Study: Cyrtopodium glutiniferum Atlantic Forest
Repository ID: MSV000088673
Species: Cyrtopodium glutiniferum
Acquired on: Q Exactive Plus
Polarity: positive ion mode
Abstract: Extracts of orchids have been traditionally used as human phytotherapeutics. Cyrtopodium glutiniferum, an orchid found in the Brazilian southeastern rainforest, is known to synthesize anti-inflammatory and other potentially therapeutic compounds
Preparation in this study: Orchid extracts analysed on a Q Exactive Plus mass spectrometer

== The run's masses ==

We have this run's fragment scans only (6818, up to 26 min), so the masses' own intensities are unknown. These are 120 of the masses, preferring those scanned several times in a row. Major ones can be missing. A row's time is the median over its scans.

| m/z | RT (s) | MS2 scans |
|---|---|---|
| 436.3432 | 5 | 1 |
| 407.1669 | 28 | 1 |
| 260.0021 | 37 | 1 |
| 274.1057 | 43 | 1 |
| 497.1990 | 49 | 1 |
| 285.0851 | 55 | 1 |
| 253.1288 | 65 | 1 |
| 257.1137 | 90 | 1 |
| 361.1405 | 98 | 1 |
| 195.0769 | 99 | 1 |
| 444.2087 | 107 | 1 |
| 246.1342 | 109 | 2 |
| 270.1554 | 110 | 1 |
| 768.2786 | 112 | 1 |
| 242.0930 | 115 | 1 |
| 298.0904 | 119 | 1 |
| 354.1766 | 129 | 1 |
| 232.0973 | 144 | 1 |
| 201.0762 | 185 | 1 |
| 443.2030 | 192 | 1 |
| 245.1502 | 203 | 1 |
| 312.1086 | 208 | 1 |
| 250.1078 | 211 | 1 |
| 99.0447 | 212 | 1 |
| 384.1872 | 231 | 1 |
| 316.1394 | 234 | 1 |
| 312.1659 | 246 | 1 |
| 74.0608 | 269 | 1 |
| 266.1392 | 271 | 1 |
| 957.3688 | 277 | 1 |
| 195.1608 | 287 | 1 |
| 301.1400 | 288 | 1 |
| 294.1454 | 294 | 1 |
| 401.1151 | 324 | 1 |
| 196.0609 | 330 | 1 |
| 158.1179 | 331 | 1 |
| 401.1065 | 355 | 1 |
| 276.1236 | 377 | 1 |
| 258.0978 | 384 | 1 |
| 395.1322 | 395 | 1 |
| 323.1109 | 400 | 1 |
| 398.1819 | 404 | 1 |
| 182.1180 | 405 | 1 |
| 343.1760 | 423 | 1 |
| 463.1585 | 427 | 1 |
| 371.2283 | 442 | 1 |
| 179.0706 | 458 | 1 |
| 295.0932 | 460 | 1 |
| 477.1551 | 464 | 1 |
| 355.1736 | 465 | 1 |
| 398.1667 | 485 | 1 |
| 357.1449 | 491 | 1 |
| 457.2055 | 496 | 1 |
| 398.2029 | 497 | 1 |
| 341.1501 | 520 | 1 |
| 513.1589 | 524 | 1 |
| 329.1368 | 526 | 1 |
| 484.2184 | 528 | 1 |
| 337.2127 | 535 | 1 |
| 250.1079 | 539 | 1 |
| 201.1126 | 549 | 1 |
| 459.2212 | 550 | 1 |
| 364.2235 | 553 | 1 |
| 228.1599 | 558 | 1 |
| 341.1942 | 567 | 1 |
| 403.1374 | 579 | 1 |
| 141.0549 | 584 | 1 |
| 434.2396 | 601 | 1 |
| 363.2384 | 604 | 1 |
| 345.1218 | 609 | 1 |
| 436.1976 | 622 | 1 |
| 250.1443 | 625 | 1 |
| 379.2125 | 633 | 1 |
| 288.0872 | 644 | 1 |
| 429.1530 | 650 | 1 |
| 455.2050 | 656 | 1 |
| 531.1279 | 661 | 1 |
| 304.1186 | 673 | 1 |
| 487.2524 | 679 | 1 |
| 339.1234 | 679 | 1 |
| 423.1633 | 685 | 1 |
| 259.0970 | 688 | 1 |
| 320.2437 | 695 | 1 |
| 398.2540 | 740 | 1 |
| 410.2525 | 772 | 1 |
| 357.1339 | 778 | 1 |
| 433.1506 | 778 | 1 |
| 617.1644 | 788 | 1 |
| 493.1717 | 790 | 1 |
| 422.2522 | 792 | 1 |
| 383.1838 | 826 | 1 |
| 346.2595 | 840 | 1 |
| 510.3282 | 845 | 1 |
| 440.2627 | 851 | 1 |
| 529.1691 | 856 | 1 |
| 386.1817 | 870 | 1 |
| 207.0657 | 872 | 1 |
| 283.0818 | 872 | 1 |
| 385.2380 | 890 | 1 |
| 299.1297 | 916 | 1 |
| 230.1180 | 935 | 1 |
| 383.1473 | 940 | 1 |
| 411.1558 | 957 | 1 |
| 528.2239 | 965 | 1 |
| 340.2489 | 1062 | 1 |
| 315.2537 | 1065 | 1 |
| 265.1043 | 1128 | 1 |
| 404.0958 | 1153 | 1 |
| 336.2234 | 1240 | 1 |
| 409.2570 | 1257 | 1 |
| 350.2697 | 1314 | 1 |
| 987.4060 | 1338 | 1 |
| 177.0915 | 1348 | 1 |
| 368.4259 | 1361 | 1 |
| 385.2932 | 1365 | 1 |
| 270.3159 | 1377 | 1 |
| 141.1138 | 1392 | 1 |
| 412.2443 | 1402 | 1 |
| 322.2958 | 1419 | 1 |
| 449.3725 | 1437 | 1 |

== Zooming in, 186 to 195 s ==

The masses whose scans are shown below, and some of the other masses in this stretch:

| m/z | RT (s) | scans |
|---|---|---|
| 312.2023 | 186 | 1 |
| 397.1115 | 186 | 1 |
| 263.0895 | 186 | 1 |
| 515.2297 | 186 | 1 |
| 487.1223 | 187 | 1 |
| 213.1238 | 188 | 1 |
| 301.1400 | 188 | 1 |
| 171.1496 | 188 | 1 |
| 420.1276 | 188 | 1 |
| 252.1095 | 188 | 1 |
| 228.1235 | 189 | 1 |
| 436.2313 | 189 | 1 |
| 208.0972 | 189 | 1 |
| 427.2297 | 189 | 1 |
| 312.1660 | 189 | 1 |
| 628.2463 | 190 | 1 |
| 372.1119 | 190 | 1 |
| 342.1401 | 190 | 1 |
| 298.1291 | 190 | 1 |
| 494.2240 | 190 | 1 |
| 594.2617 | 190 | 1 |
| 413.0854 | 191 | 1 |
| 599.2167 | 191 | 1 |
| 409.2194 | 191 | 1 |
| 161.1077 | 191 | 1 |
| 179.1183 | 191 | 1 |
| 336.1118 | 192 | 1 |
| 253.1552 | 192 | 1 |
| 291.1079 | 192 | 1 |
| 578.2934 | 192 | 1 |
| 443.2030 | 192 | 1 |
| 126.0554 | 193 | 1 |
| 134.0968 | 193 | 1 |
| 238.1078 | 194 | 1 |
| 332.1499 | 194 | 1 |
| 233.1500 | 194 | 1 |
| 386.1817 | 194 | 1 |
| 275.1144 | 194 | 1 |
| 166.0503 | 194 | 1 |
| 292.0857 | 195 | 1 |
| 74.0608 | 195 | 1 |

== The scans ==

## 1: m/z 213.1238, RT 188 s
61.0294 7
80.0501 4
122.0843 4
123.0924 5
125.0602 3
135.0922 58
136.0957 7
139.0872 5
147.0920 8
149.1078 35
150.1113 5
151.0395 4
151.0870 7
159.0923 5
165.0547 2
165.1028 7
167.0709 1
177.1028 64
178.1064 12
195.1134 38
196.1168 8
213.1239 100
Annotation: C10H17N2O3+; most likely C10H16N2O3 as [M+H]+. No structure assigned. Class: Diazines.
Peak formulas, by exact mass:
  213.1239 C10H17N2O3+ precursor
  195.1134 C10H15N2O2+
  177.1028 C10H13N2O+
  165.1028 C9H13N2O+
  159.0923 C10H11N2+
  151.0870 C8H11N2O+
  149.1078 C9H13N2+
  147.0920 C9H11N2+
  139.0872 C7H11N2O+
  135.0922 C8H11N2+
  125.0602 C7H9O2+
  123.0924 C7H11N2+
  80.0501 C5H6N+
  61.0294 C2H5O2+
Chance of each structure for C10H16N2O3 [M+H]+:
  Cc1cnc(C)c(CC(O)C(O)CO)n1 (in silico) 0.08
  4-(5,6-dimethylpyrazin-2-yl)butane-1,2,3-triol, Cc1ncc(CC(O)C(O)CO)nc1C 0.07
  Cc1cnc(CC(O)C(O)CO)c(C)n1 (in silico) 0.04
  none of these 0.81

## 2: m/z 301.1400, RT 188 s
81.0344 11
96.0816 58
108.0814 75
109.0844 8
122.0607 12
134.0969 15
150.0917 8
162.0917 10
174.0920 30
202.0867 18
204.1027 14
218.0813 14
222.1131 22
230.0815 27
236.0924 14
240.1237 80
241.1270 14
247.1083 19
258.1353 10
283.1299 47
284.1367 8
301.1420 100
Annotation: C13H21N2O6+; most likely C13H20N2O6 as [M+H]+. No structure assigned.
Peak formulas, by exact mass:
  301.1420 C13H21N2O6+ precursor
  283.1299 C13H19N2O5+
  258.1353 C12H20NO5+
  247.1083 C13H15N2O3+
  240.1237 C12H18NO4+
  236.0924 C12H14NO4+
  230.0815 C13H12NO3+
  222.1131 C12H16NO3+
  204.1027 C12H14NO2+
  202.0867 C12H12NO2+
  174.0920 C11H12NO+
  162.0917 C10H12NO+
  150.0917 C9H12NO+
  134.0969 C9H12N+
  122.0607 C7H8NO+
  108.0814 C7H10N+
  96.0816 C6H10N+
  81.0344 C5H5O+

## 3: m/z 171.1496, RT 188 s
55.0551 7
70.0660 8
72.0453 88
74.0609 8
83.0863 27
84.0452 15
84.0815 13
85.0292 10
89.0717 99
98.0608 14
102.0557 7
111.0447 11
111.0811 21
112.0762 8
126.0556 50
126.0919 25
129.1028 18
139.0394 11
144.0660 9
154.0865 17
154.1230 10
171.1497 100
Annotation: C9H19N2O+; most likely C9H18N2O as [M+H]+. No structure assigned.
Peak formulas, by exact mass:
  171.1497 C9H19N2O+ precursor
  154.1230 C9H16NO+
  129.1028 C6H13N2O+
  126.0919 C7H12NO+
  112.0762 C6H10NO+
  111.0811 C7H11O+
  98.0608 C5H8NO+
  89.0717 C3H9N2O+
  84.0815 C5H10N+
  84.0452 C4H6NO+
  83.0863 C6H11+
  74.0609 C3H8NO+
  72.0453 C3H6NO+
  70.0660 C4H8N+
  55.0551 C4H7+
Chance of each structure for C9H18N2O [M+H]+:
  3-Cyclohexyl-1,1-dimethylurea, CN(C)C(=O)NC1CCCCC1 0.19
  none of these 0.81

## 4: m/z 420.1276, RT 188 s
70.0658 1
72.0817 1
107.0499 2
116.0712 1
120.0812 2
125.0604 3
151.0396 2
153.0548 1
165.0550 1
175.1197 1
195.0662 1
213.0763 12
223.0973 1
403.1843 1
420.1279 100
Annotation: Small ions: 125.0604 C7H9O2+, 120.0812 C8H10N+, 116.0712 C5H10NO2+, 107.0499 C7H7O+, 70.0658 C4H8N+.

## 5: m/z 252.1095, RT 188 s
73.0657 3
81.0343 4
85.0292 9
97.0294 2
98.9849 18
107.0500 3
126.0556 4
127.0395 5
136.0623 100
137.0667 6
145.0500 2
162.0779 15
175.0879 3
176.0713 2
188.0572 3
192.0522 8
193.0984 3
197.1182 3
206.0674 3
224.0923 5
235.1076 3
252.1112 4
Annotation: C10H14N5O3+; most likely C10H13N5O3 as [M+H]+. No structure assigned.
Peak formulas, by exact mass:
  252.1112 C10H14N5O3+ precursor
  192.0522 C7H6N5O2+
  162.0779 C7H8N5+
  136.0623 C5H6N5+
  127.0395 C6H7O3+
  126.0556 C6H8NO2+
  85.0292 C4H5O2+

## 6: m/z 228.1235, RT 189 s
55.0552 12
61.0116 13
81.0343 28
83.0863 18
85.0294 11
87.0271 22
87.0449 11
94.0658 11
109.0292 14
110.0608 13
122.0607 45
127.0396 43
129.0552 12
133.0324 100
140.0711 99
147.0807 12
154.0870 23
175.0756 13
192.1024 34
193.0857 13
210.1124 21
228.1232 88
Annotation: Ion formula probably C11H18NO4+.
Peak formulas, by exact mass:
  228.1232 C11H18NO4+ precursor
  192.1024 C11H14NO2+
  175.0756 C11H11O2+
  154.0870 C8H12NO2+
  147.0807 C10H11O+
  140.0711 C7H10NO2+
  129.0552 C6H9O3+
  127.0396 C6H7O3+
  122.0607 C7H8NO+
  110.0608 C6H8NO+
  109.0292 C6H5O2+
  94.0658 C6H8N+
  87.0449 C4H7O2+
  85.0294 C4H5O2+
  83.0863 C6H11+
  81.0343 C5H5O+
  55.0552 C4H7+

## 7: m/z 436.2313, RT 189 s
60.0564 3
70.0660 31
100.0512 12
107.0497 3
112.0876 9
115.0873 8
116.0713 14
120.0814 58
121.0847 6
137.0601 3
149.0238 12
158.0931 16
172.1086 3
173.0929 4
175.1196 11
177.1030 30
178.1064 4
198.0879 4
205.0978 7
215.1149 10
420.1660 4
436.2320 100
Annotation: C19H30N7O5+; most likely C19H29N7O5 as [M+H]+. No structure assigned. Class: Polypeptides.
Peak formulas, by exact mass:
  436.2320 C19H30N7O5+ precursor
  215.1149 C8H15N4O3+
  205.0978 C11H13N2O2+
  198.0879 C8H12N3O3+
  177.1030 C10H13N2O+
  175.1196 C6H15N4O2+
  173.0929 C7H13N2O3+
  172.1086 C7H14N3O2+
  158.0931 C6H12N3O2+
  149.0238 C8H5O3+
  137.0601 C8H9O2+
  120.0814 C8H10N+
  116.0713 C5H10NO2+
  115.0873 C5H11N2O+
  112.0876 C5H10N3+
  107.0497 C7H7O+
  100.0512 C3H6N3O+
  70.0660 C4H8N+
Chance of each structure for C19H29N7O5 [M+H]+:
  N=C(N)NCCCC(NC(=O)CNC(=O)C(Cc1ccccc1)NC(=O)CN)C(=O)O (in silico) 0.12
  none of these 0.88

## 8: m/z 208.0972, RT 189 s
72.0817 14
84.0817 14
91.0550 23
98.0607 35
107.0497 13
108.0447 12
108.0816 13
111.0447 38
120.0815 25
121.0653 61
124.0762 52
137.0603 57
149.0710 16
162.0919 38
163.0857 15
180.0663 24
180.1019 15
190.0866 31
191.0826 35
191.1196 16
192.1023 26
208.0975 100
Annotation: The ion is C11H14NO3+.
Peak formulas, by exact mass:
  208.0975 C11H14NO3+ precursor
  190.0866 C11H12NO2+
  180.1019 C10H14NO2+
  180.0663 C9H10NO3+
  162.0919 C10H12NO+
  137.0603 C8H9O2+
  124.0762 C7H10NO+
  121.0653 C8H9O+
  120.0815 C8H10N+
  111.0447 C6H7O2+
  108.0816 C7H10N+
  108.0447 C6H6NO+
  107.0497 C7H7O+
  98.0607 C5H8NO+
  91.0550 C7H7+
  84.0817 C5H10N+
  72.0817 C4H10N+

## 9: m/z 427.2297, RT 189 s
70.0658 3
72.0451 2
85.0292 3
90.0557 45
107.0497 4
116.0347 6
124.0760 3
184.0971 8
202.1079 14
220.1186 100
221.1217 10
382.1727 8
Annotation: Small ions: 116.0347 C4H6NO3+, 90.0557 C3H8NO2+. Ranked ion formulas (unconfirmed): C17H35N2O10+, score 0.34.

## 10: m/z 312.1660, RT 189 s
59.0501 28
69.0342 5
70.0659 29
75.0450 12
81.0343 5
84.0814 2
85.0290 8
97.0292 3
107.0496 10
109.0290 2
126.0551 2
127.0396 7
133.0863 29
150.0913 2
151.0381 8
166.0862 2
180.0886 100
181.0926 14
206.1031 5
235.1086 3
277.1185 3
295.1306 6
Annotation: Ion formula probably C12H26NO8+. This ion alone may not settle the call.
Peak formulas, by exact mass:
  206.1031 C8H16NO5+
  180.0886 C6H14NO5+
  133.0863 C6H13O3+
  127.0396 C6H7O3+
  107.0496 C7H7O+
  85.0290 C4H5O2+
  81.0343 C5H5O+
  75.0450 C3H7O2+
  69.0342 C4H5O+
  59.0501 C3H7O+

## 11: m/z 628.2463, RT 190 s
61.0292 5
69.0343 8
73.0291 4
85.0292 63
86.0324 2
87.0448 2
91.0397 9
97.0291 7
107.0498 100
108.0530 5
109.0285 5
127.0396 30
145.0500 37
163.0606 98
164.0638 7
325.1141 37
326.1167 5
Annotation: The ion is C25H42NO17+. Class: Organooxygen compounds.
Peak formulas, by exact mass:
  325.1141 C12H21O10+
  163.0606 C6H11O5+
  145.0500 C6H9O4+
  127.0396 C6H7O3+
  109.0285 C6H5O2+
  107.0498 C7H7O+
  97.0291 C5H5O2+
  91.0397 C3H7O3+
  85.0292 C4H5O2+
  73.0291 C3H5O2+
  69.0343 C4H5O+
  61.0292 C2H5O2+

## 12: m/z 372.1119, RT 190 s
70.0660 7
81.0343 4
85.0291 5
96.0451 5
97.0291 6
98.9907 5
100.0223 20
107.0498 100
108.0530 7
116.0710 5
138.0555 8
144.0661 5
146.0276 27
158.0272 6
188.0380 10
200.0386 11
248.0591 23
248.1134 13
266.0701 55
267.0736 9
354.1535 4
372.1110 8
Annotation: Ion formula probably C16H22NO7S+.
Peak formulas, by exact mass:
  372.1110 C16H22NO7S+ precursor
  266.0701 C9H16NO6S+
  248.1134 C10H18NO6+
  248.0591 C9H14NO5S+
  200.0386 C8H10NO3S+
  188.0380 C7H10NO3S+
  158.0272 C6H8NO2S+
  146.0276 C5H8NO2S+
  144.0661 C6H10NO3+
  138.0555 C7H8NO2+
  116.0710 C5H10NO2+
  107.0498 C7H7O+
  100.0223 C4H6NS+
  98.9907 C4H3OS+
  97.0291 C5H5O2+
  96.0451 C5H6NO+
  85.0291 C4H5O2+
  70.0660 C4H8N+

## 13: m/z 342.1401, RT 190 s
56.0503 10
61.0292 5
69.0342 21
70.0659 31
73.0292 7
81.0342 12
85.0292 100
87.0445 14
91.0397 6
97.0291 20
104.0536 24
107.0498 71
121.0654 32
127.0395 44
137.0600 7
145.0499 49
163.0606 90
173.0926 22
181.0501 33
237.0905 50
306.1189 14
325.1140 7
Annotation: The ion is C12H24NO10+. A better scan would help confirm this.
Peak formulas, by exact mass:
  325.1140 C12H21O10+
  181.0501 C9H9O4+
  163.0606 C6H11O5+
  145.0499 C6H9O4+
  137.0600 C8H9O2+
  127.0395 C6H7O3+
  121.0654 C8H9O+
  107.0498 C7H7O+
  97.0291 C5H5O2+
  91.0397 C3H7O3+
  87.0445 C4H7O2+
  85.0292 C4H5O2+
  81.0342 C5H5O+
  73.0292 C3H5O2+
  69.0342 C4H5O+
  61.0292 C2H5O2+

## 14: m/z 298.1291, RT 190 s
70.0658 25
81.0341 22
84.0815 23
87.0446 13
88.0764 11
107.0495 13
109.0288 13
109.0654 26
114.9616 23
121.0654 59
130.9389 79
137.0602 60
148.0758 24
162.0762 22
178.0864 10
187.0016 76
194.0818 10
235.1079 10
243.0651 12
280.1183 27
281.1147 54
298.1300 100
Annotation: Ion formula probably C14H20NO6+.
Peak formulas, by exact mass:
  298.1300 C14H20NO6+ precursor
  194.0818 C10H12NO3+
  178.0864 C10H12NO2+
  162.0762 C6H12NO4+
  148.0758 C9H10NO+
  137.0602 C8H9O2+
  121.0654 C8H9O+
  109.0654 C7H9O+
  109.0288 C6H5O2+
  107.0495 C7H7O+
  88.0764 C4H10NO+
  87.0446 C4H7O2+
  84.0815 C5H10N+
  81.0341 C5H5O+
  70.0658 C4H8N+
Chance of each structure for C14H19NO6 [M+H]+:
  O=C(O)CCCC(NCCc1ccc(O)c(O)c1)C(=O)O 0.18
  none of these 0.82

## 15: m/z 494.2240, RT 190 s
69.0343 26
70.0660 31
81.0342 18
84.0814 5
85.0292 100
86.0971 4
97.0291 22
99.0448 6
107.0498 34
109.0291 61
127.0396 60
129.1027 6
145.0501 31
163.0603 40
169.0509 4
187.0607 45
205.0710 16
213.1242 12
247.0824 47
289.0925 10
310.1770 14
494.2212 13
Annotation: The ion is C21H36NO12+.
Peak formulas, by exact mass:
  494.2212 C21H36NO12+ precursor
  289.0925 C12H17O8+
  247.0824 C10H15O7+
  205.0710 C8H13O6+
  187.0607 C8H11O5+
  169.0509 C8H9O4+
  163.0603 C6H11O5+
  145.0501 C6H9O4+
  127.0396 C6H7O3+
  109.0291 C6H5O2+
  107.0498 C7H7O+
  99.0448 C5H7O2+
  97.0291 C5H5O2+
  85.0292 C4H5O2+
  81.0342 C5H5O+
  69.0343 C4H5O+

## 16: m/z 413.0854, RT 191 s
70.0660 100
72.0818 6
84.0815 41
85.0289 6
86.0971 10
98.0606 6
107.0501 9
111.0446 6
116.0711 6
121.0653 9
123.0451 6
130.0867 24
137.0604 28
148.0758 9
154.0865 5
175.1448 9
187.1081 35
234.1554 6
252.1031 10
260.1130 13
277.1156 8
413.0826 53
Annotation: Small ions: 137.0604 C8H9O2+, 130.0867 C6H12NO2+, 123.0451 C7H7O2+, 121.0653 C8H9O+, 116.0711 C5H10NO2+, 111.0446 C6H7O2+, 107.0501 C7H7O+, 98.0606 C5H8NO+, 86.0971 C5H12N+, 85.0289 C4H5O2+, 84.0815 C5H10N+.

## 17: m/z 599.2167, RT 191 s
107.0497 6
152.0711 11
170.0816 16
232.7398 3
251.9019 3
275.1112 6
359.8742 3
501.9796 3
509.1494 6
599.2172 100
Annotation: The ion is C22H40NaO17+. This ion alone may not settle the call.

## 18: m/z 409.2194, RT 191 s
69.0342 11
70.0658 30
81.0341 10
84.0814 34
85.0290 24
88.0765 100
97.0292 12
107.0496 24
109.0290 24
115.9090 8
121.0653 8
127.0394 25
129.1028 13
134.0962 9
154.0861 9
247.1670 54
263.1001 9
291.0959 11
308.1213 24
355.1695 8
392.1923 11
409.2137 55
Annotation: Losses from the precursor: C6H10O5 to 247.1670. Ranked ion formulas (unconfirmed): C17H33N2O9+, score 0.81. Under C17H33N2O9+: fragments: 247.1670 C11H23N2O4+, 154.0861 C8H12NO2+, 134.0962 C9H12N+, 129.1028 C6H13N2O+, 127.0394 C6H7O3+, 121.0653 C8H9O+, 109.0290 C6H5O2+, 107.0496 C7H7O+, 97.0292 C5H5O2+, 88.0765 C4H10NO+, 85.0290 C4H5O2+, 84.0814 C5H10N+, 81.0341 C5H5O+, 70.0658 C4H8N+, 69.0342 C4H5O+.

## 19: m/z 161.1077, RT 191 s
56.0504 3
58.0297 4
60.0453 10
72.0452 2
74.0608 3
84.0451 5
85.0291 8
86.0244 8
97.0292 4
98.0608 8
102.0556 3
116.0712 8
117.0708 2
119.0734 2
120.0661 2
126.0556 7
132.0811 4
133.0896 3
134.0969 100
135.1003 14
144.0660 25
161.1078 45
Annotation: Ion formula probably C10H13N2+.
Peak formulas, by exact mass:
  161.1078 C10H13N2+ precursor
  134.0969 C9H12N+

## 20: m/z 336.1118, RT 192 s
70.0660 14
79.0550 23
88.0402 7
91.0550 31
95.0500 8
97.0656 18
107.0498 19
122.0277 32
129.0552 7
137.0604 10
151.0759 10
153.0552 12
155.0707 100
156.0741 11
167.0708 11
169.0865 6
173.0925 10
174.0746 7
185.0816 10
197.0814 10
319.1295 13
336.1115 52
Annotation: C13H22NO7S+; most likely C13H21NO7S as [M+H]+. No structure assigned.
Peak formulas, by exact mass:
  336.1115 C13H22NO7S+ precursor
  197.0814 C10H13O4+
  185.0816 C9H13O4+
  169.0865 C9H13O3+
  167.0708 C9H11O3+
  155.0707 C8H11O3+
  153.0552 C8H9O3+
  151.0759 C9H11O2+
  137.0604 C8H9O2+
  129.0552 C6H9O3+
  122.0277 C3H8NO2S+
  107.0498 C7H7O+
  97.0656 C6H9O+
  95.0500 C6H7O+
  91.0550 C7H7+
  88.0402 C3H6NO2+
  79.0550 C6H7+
  70.0660 C4H8N+

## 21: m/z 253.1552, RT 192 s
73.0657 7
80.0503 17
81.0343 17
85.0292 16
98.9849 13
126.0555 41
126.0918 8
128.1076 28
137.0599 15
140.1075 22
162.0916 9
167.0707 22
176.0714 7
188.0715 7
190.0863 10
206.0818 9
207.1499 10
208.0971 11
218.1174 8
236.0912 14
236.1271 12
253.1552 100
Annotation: Ion formula probably C13H21N2O3+.
Peak formulas, by exact mass:
  253.1552 C13H21N2O3+ precursor
  208.0971 C11H14NO3+
  207.1499 C12H19N2O+
  176.0714 C10H10NO2+
  167.0707 C9H11O3+
  162.0916 C10H12NO+
  140.1075 C8H14NO+
  137.0599 C8H9O2+
  128.1076 C7H14NO+
  126.0918 C7H12NO+
  126.0555 C6H8NO2+
  85.0292 C4H5O2+
  81.0343 C5H5O+
  80.0503 C5H6N+
  73.0657 C4H9O+

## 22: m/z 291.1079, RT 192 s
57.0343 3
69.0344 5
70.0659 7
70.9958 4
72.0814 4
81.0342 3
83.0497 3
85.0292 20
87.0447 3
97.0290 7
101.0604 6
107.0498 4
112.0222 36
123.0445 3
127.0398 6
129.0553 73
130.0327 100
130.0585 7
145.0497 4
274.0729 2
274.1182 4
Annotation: Ion formula probably C12H19O8+. Some main peaks are unassigned, so the spectrum may be mixed.

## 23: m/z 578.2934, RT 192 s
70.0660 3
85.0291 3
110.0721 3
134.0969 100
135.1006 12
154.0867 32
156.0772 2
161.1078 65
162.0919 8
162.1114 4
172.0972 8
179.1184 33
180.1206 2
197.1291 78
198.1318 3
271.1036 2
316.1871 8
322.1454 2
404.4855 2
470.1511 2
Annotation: Small ions: 172.0972 C8H14NO3+, 162.0919 C10H12NO+, 161.1078 C10H13N2+, 154.0867 C8H12NO2+, 134.0969 C9H12N+. Ranked ion formulas (unconfirmed): C25H44N3O12+, score 0.50.

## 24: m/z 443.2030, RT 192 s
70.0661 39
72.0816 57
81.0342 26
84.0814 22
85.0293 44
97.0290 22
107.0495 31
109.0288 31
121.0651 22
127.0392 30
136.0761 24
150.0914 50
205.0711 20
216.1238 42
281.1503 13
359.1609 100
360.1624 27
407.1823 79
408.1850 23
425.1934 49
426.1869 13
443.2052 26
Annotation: Losses from the precursor: H2O to 425.1934, 2 H2O to 407.1823, C6H10O5 to 281.1503. Small ions: 136.0761 C8H10NO+, 127.0392 C6H7O3+, 121.0651 C8H9O+, 109.0288 C6H5O2+, 107.0495 C7H7O+, 97.0290 C5H5O2+, 85.0293 C4H5O2+, 84.0814 C5H10N+, 81.0342 C5H5O+, 72.0816 C4H10N+.

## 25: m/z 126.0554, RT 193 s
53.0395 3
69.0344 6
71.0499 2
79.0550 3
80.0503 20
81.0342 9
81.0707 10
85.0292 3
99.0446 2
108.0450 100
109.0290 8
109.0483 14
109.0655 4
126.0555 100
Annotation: The ion is C6H8NO2+.
Peak formulas, by exact mass:
  126.0555 C6H8NO2+ precursor
  109.0290 C6H5O2+
  108.0450 C6H6NO+
  81.0342 C5H5O+
  80.0503 C5H6N+
  69.0344 C4H5O+

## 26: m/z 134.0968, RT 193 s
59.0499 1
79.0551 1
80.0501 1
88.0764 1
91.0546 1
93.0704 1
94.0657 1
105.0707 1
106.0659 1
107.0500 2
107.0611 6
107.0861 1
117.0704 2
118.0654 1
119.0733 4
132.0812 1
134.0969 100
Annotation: The ion is C9H12N+.
Peak formulas, by exact mass:
  134.0969 C9H12N+ precursor
  119.0733 C8H9N+•
  118.0654 C8H8N+
  117.0704 C9H9+
  107.0861 C8H11+
  106.0659 C7H8N+
  105.0707 C8H9+
  94.0657 C6H8N+
  93.0704 C7H9+
  91.0546 C7H7+
  80.0501 C5H6N+
  79.0551 C6H7+

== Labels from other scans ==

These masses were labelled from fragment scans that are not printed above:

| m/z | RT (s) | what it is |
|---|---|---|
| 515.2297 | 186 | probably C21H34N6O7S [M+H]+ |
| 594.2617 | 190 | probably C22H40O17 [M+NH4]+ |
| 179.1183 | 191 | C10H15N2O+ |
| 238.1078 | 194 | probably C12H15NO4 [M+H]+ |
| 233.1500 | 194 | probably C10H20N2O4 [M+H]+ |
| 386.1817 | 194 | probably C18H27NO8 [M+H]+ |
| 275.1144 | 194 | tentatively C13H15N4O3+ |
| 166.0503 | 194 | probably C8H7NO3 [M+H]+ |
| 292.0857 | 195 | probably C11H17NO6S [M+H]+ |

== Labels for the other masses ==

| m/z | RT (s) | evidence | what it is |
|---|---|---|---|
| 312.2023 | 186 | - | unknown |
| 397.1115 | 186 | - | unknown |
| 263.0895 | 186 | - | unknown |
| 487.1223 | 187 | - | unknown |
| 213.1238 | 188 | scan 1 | probably C10H16N2O3 [M+H]+ |
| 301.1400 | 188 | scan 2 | probably C13H20N2O6 [M+H]+ |
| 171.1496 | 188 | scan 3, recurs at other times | probably C9H18N2O [M+H]+ (perhaps background, or a peak's tail) |
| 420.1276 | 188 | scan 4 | unknown |
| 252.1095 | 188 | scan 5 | probably C10H13N5O3 [M+H]+ |
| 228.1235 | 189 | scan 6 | tentatively C11H18NO4+ |
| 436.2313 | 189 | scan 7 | probably C19H29N7O5 [M+H]+ |
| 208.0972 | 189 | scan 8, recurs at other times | C11H14NO3+ (perhaps background, or a peak's tail) |
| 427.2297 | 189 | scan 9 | unknown |
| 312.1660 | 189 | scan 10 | tentatively C12H26NO8+ |
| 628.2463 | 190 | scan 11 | C25H42NO17+ |
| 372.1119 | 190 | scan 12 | tentatively C16H22NO7S+ |
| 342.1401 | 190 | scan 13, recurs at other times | probably C12H24NO10+ (perhaps background, or a peak's tail) |
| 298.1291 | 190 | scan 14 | tentatively C14H20NO6+ |
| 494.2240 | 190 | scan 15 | C21H36NO12+ |
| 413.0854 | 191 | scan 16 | unknown |
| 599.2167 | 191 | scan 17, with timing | probably [M+Na]+ of the molecule that gives 594.2617 (C22H40O17) |
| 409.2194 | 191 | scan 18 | unknown |
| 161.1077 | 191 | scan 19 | tentatively C10H13N2+ |
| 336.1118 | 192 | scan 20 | probably C13H21NO7S [M+H]+ |
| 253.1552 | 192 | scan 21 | tentatively C13H21N2O3+ |
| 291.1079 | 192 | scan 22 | tentatively C12H19O8+ (the spectrum may be mixed) |
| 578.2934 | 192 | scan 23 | unknown |
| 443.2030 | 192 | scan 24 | unknown |
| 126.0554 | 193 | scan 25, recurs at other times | C6H8NO2+ (perhaps background, or a peak's tail) |
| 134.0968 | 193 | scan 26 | C9H12N+ |
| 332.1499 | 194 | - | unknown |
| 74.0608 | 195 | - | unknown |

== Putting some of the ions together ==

- At 190 s, 2 masses probably come from one molecule, C22H40O17: 594.2617 [M+NH4]+ and 599.2167 [M+Na]+.